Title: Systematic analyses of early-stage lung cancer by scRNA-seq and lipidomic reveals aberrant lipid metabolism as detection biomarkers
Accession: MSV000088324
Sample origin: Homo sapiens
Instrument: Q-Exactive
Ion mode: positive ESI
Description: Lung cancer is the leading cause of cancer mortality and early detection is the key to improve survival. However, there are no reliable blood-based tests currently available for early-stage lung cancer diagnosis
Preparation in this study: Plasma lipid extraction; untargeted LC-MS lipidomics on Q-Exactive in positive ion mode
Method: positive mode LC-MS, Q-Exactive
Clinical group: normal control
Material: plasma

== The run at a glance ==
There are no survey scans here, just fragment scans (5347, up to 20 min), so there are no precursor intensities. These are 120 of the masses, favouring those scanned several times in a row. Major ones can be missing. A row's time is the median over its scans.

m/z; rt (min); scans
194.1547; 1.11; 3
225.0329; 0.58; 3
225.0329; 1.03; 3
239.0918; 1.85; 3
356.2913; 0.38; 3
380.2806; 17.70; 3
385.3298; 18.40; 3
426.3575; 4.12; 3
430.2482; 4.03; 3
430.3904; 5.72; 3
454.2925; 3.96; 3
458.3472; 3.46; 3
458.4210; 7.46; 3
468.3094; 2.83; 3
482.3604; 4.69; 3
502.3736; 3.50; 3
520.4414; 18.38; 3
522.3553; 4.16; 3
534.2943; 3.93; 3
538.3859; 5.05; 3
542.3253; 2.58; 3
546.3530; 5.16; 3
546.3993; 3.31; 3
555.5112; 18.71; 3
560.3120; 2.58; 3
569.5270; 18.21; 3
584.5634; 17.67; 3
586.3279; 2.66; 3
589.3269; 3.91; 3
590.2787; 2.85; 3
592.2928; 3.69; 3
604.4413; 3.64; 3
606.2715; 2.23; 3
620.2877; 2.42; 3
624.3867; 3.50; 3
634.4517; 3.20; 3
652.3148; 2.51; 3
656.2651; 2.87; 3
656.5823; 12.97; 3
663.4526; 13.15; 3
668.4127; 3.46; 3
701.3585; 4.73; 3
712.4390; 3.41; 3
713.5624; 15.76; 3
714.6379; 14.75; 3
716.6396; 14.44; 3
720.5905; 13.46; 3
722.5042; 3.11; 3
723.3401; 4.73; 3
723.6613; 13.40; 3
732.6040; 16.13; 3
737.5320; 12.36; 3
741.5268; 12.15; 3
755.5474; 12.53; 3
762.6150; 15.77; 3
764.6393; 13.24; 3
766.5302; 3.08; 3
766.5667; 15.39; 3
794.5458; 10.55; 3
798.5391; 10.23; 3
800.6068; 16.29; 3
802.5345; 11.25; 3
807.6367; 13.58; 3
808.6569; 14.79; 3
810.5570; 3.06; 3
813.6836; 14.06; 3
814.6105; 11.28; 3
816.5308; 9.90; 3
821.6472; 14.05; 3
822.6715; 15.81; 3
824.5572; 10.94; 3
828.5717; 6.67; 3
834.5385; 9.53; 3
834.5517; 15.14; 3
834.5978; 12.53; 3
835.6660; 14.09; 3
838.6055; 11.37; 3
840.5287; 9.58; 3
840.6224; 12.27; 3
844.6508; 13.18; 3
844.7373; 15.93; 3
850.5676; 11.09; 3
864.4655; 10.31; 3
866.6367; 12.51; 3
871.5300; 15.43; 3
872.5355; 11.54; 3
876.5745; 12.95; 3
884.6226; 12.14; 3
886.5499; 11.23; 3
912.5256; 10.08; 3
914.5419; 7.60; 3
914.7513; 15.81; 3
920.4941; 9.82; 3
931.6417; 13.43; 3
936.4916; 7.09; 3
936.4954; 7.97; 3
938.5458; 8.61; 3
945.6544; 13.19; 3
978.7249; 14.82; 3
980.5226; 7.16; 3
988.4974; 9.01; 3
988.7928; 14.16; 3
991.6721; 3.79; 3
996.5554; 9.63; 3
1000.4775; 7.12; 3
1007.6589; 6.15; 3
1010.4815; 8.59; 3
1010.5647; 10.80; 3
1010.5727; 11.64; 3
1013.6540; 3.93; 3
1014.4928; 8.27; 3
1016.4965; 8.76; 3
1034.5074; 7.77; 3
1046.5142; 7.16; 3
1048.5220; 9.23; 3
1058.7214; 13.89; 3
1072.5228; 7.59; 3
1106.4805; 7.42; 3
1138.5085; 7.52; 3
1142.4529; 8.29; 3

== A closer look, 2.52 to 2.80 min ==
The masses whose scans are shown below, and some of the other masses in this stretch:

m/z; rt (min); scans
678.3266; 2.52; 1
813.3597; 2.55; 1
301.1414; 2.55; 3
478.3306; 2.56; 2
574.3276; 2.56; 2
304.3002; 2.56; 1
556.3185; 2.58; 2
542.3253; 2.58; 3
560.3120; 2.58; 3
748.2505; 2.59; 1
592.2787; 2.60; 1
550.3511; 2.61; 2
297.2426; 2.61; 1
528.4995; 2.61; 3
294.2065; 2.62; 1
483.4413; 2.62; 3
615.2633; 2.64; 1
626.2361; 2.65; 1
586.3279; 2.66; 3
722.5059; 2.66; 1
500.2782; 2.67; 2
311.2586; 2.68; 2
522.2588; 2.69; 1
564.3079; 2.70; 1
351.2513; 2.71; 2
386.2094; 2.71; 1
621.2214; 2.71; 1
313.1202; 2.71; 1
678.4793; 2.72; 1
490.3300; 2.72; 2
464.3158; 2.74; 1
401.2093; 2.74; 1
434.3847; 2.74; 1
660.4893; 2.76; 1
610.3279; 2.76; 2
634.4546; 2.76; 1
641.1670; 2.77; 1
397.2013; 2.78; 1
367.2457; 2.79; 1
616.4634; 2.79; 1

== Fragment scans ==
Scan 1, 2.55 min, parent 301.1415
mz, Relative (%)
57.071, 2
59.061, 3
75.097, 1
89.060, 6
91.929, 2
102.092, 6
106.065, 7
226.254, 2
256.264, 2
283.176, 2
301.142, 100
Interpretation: Low-mass fragments fit 106.065 C7H8N+, 89.060 C4H9O2+, 59.061 C2H7N2+, 57.071 C4H9+. Commonly read as 89.060 (polyethylene glycol unit), though other structures fit.

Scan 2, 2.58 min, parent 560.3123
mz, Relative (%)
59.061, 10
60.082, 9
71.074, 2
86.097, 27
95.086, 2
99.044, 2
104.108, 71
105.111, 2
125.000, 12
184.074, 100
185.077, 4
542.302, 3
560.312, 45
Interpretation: Formula candidates: C28H47N3NaO5S+, score 0.08. Low-mass fragments fit 104.108 C5H14NO+, 86.097 C5H12N+, 60.082 C3H10N+, 59.061 C2H7N2+. Commonly read as 104.108 (choline), though other structures fit.

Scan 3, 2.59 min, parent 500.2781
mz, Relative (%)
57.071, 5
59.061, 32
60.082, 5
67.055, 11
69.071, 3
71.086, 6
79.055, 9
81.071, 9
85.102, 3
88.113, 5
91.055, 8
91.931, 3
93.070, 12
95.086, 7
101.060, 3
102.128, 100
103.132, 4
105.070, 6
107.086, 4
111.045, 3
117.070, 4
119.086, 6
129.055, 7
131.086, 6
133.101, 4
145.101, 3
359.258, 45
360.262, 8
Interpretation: Fragments are those of a lysophosphatidylethanolamine. Mass fits LPE 20:5, C25H42NO7P, as [M+H]+.
Peak formulas, by exact mass: 57.071 = C4H9+ | 67.055 = C5H7+ | 71.086 = C5H11+ | 79.055 = C6H7+ | 81.071 = C6H9+ | 88.113 = C5H14N+ | 91.055 = C7H7+ | 93.070 = C7H9+ | 95.086 = C7H11+ | 102.128 = C6H16N+ | 105.070 = C8H9+ | 117.070 = C9H9+ | 119.086 = C9H11+ | 129.055 = C6H9O3+ | 131.086 = C10H11+ | 133.101 = C10H13+ | 359.258 = C23H35O3+

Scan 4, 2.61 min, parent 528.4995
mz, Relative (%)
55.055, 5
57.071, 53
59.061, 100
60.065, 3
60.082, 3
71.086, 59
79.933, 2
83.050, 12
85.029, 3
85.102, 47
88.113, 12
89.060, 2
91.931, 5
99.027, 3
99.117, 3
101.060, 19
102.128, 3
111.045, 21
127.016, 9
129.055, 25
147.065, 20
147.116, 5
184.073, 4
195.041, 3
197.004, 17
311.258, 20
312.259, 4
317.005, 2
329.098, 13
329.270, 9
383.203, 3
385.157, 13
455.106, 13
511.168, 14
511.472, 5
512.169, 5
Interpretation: Ion C32H66NO4+, likely [M+NH4]+ of C32H62O4; structure open. Confidence 0.88. Likely class: Fatty Acyls.
Peak formulas, by exact mass: 55.055 = C4H7+ | 57.071 = C4H9+ | 71.086 = C5H11+ | 83.050 = C5H7O+ | 85.102 = C6H13+ | 101.060 = C5H9O2+ | 111.045 = C6H7O2+ | 129.055 = C6H9O3+ | 147.065 = C6H11O4+ | 147.116 = C11H15+ | 329.270 = C19H37O4+ | 511.472 = C32H63O4+
Possible structures for C32H62O4 [M+NH4]+ (probability): bis(11-methyldodecyl) hexanedioate, CC(C)CCCCCCCCCCOC(=O)CCCCC(=O)OCCCCCCCCCCC(C)C 0.16 | ditridecyl hexanedioate, CCCCCCCCCCCCCOC(=O)CCCCC(=O)OCCCCCCCCCCCCC 0.12 | not listed 0.72

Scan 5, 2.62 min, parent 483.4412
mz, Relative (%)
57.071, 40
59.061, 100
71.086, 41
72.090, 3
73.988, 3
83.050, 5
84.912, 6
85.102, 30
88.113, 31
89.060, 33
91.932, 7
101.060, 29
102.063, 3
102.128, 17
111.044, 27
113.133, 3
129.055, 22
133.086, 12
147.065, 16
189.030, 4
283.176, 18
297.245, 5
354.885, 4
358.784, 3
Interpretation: Ion C30H59O4+, likely [M+H]+ of C30H58O4; structure open. Confidence 0.85. Likely class: Fatty Acyls. A better scan would help confirm this.
Peak formulas, by exact mass: 57.071 = C4H9+ | 71.086 = C5H11+ | 83.050 = C5H7O+ | 85.102 = C6H13+ | 101.060 = C5H9O2+ | 111.044 = C6H7O2+ | 129.055 = C6H9O3+ | 147.065 = C6H11O4+ | 297.245 = C18H33O3+

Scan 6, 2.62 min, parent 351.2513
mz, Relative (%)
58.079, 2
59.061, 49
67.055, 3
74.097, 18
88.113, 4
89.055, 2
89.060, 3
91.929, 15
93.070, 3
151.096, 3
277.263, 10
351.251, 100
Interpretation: Low-mass fragments fit 93.070 C7H9+, 89.060 C4H9O2+, 88.113 C5H14N+, 74.097 C4H12N+, 67.055 C5H7+, 59.061 C2H7N2+.

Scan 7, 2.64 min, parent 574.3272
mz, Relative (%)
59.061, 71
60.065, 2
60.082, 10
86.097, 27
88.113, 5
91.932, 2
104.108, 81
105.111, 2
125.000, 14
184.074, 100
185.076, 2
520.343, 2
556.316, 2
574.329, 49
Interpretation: Best ion formula, uncertain: C26H54ClNO8P+. A better scan would help confirm this. Confidence 0.84.
Peak formulas, by exact mass: 60.082 = C3H10N+ | 86.097 = C5H12N+ | 88.113 = C5H14N+ | 104.108 = C5H14NO+ | 574.329 = C26H54ClNO8P+ precursor
Possible structures for C26H54ClNO8P [M]+ (probability): CCCCCCCCC(O)C(Cl)CCCCCCCC(=O)OC(CO)CO[P+]([O-])(O)OCC[N+](C)(C)C 0.10 | not listed 0.90

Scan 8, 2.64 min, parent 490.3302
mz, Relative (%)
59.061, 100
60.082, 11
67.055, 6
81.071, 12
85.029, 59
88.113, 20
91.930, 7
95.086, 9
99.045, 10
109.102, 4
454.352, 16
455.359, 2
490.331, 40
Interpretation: Best ion formula, uncertain: C25H49NO6P+. This spectrum alone may not be enough to confirm it.

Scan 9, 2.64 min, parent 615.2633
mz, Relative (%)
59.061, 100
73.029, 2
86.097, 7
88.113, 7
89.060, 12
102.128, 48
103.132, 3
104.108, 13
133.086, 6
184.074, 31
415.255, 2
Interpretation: Low-mass fragments fit 104.108 C5H14NO+, 102.128 C6H16N+, 89.060 C4H9O2+, 88.113 C5H14N+, 86.097 C5H12N+, 59.061 C2H7N2+.

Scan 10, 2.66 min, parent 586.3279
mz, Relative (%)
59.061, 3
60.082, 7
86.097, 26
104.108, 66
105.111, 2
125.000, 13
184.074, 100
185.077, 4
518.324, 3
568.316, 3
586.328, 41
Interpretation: Low-mass fragments fit 104.108 C5H14NO+, 86.097 C5H12N+, 60.082 C3H10N+. Commonly read as 104.108 (choline), though other structures fit.

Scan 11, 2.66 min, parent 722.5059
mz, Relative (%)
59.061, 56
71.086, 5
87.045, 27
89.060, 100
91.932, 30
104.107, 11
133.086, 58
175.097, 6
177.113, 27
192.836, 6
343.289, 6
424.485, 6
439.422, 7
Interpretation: Ion C37H72NO12+, likely [M+NH4]+ of C37H68O12; structure open. A better scan would help confirm this. Confidence 0.72.
Peak formulas, by exact mass: 71.086 = C5H11+ | 87.045 = C4H7O2+ | 89.060 = C4H9O2+ | 133.086 = C6H13O3+ | 175.097 = C8H15O4+ | 177.113 = C8H17O4+
Possible structures for C37H68O12 [M+NH4]+ (probability): CCCCCCCCCc1ccc(OCCOCCOCCOCCOCCOCCOCCOCCOCCOCCOCCO)cc1 0.36 | not listed 0.64

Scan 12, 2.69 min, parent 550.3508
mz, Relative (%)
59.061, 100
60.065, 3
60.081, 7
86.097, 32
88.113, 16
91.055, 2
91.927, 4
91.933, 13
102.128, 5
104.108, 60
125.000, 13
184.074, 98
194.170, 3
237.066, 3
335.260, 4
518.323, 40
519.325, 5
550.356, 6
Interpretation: Best ion formula, uncertain: C27H53NO8P+. Confidence 0.65.
Peak formulas, by exact mass: 60.081 = C3H10N+ | 86.097 = C5H12N+ | 88.113 = C5H14N+ | 102.128 = C6H16N+ | 104.108 = C5H14NO+ | 125.000 = C2H6O4P+ | 335.260 = C21H35O3+ | 518.323 = C26H49NO7P+ | 550.356 = C27H53NO8P+ precursor

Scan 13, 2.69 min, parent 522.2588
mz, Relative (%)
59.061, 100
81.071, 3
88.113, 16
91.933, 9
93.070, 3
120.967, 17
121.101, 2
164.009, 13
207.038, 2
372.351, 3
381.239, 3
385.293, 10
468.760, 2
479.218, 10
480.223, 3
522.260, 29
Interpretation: Elutes with scan 3, and the two masses fit one molecule, C25H42NO7P, as [M+H]+ there and [M+Na]+ here. That would make the ion C25H42NNaO7P+.

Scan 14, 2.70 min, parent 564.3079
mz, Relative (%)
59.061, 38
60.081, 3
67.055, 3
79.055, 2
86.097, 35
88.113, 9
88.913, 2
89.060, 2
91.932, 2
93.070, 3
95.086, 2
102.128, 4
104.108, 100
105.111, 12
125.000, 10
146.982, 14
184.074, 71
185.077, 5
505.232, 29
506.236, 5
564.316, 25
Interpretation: A weak lead: LPC 20:5, C28H48NO7P, [M+Na]+. Confidence 0.53.
Peak formulas, by exact mass: 86.097 = C5H12N+ | 88.113 = C5H14N+ | 102.128 = C6H16N+ | 104.108 = C5H14NO+ | 146.982 = C2H5NaO4P+ | 505.232 = C25H39NaO7P+

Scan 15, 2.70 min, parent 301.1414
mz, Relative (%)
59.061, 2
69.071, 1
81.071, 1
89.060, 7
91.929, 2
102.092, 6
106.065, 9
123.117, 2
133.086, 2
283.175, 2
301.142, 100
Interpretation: Low-mass fragments fit 123.117 C9H15+, 106.065 C7H8N+, 89.060 C4H9O2+, 81.071 C6H9+, 69.071 C5H9+, 59.061 C2H7N2+. Commonly read as 89.060 (polyethylene glycol unit), though other structures fit.

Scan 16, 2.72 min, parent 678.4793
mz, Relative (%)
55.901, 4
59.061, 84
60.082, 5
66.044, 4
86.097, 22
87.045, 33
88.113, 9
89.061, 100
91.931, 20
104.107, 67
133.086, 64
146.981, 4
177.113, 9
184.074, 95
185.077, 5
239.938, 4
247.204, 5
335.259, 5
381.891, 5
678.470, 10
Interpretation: Low-mass fragments fit 104.107 C5H14NO+, 89.061 C4H9O2+, 88.113 C5H14N+, 87.045 C4H7O2+, 86.097 C5H12N+, 59.061 C2H7N2+. Commonly read as 104.107 (choline), 89.061 (polyethylene glycol unit), though other structures fit.

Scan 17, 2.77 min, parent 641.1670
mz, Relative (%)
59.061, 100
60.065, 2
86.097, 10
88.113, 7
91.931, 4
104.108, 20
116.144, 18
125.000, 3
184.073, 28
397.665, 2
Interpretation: Formula candidates: C23H33N2O19+, score 0.12. Low-mass fragments fit 116.144 C7H18N+, 104.108 C5H14NO+, 88.113 C5H14N+, 86.097 C5H12N+, 59.061 C2H7N2+. Commonly read as 104.108 (choline), though other structures fit.

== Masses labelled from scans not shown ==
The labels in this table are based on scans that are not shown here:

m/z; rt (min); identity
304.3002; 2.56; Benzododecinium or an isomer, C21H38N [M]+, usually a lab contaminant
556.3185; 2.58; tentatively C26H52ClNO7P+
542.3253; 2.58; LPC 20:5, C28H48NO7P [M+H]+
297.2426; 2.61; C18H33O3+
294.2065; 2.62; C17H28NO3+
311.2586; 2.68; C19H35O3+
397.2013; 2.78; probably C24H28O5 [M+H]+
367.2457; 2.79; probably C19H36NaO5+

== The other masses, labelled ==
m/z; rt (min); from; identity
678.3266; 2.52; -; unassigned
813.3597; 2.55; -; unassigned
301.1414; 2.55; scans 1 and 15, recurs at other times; unassigned (perhaps background, or a peak's tail)
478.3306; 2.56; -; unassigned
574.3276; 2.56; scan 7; tentatively C26H54ClNO8P+
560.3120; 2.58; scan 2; unassigned
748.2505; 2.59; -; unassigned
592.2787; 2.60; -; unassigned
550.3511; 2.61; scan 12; tentatively C27H53NO8P+
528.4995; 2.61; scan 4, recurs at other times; probably C32H62O4 [M+NH4]+ (perhaps background, or a peak's tail)
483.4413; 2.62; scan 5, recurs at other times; probably C30H58O4 [M+H]+ (perhaps background, or a peak's tail)
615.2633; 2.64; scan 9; unassigned
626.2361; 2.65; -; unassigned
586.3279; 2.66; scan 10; unassigned
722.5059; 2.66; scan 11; probably C37H68O12 [M+NH4]+
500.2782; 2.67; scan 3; LPE 20:5, C25H42NO7P [M+H]+
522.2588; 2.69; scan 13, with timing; probably [M+Na]+ of the molecule that gives 500.2782 (LPE 20:5)
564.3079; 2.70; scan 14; tentatively LPC 20:5, C28H48NO7P [M+Na]+
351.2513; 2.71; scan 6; unassigned
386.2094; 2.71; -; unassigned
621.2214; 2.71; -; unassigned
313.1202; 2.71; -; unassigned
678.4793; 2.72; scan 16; unassigned
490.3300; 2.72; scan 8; tentatively C25H49NO6P+
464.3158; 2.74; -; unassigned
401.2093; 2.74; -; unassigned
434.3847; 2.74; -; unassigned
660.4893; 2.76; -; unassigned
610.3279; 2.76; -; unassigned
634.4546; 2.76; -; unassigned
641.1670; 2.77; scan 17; unassigned
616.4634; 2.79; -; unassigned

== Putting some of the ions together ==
- At 2.67 min, 2 masses probably come from one molecule, LPE 20:5 (C25H42NO7P): 500.2782 [M+H]+ and 522.2588 [M+Na]+.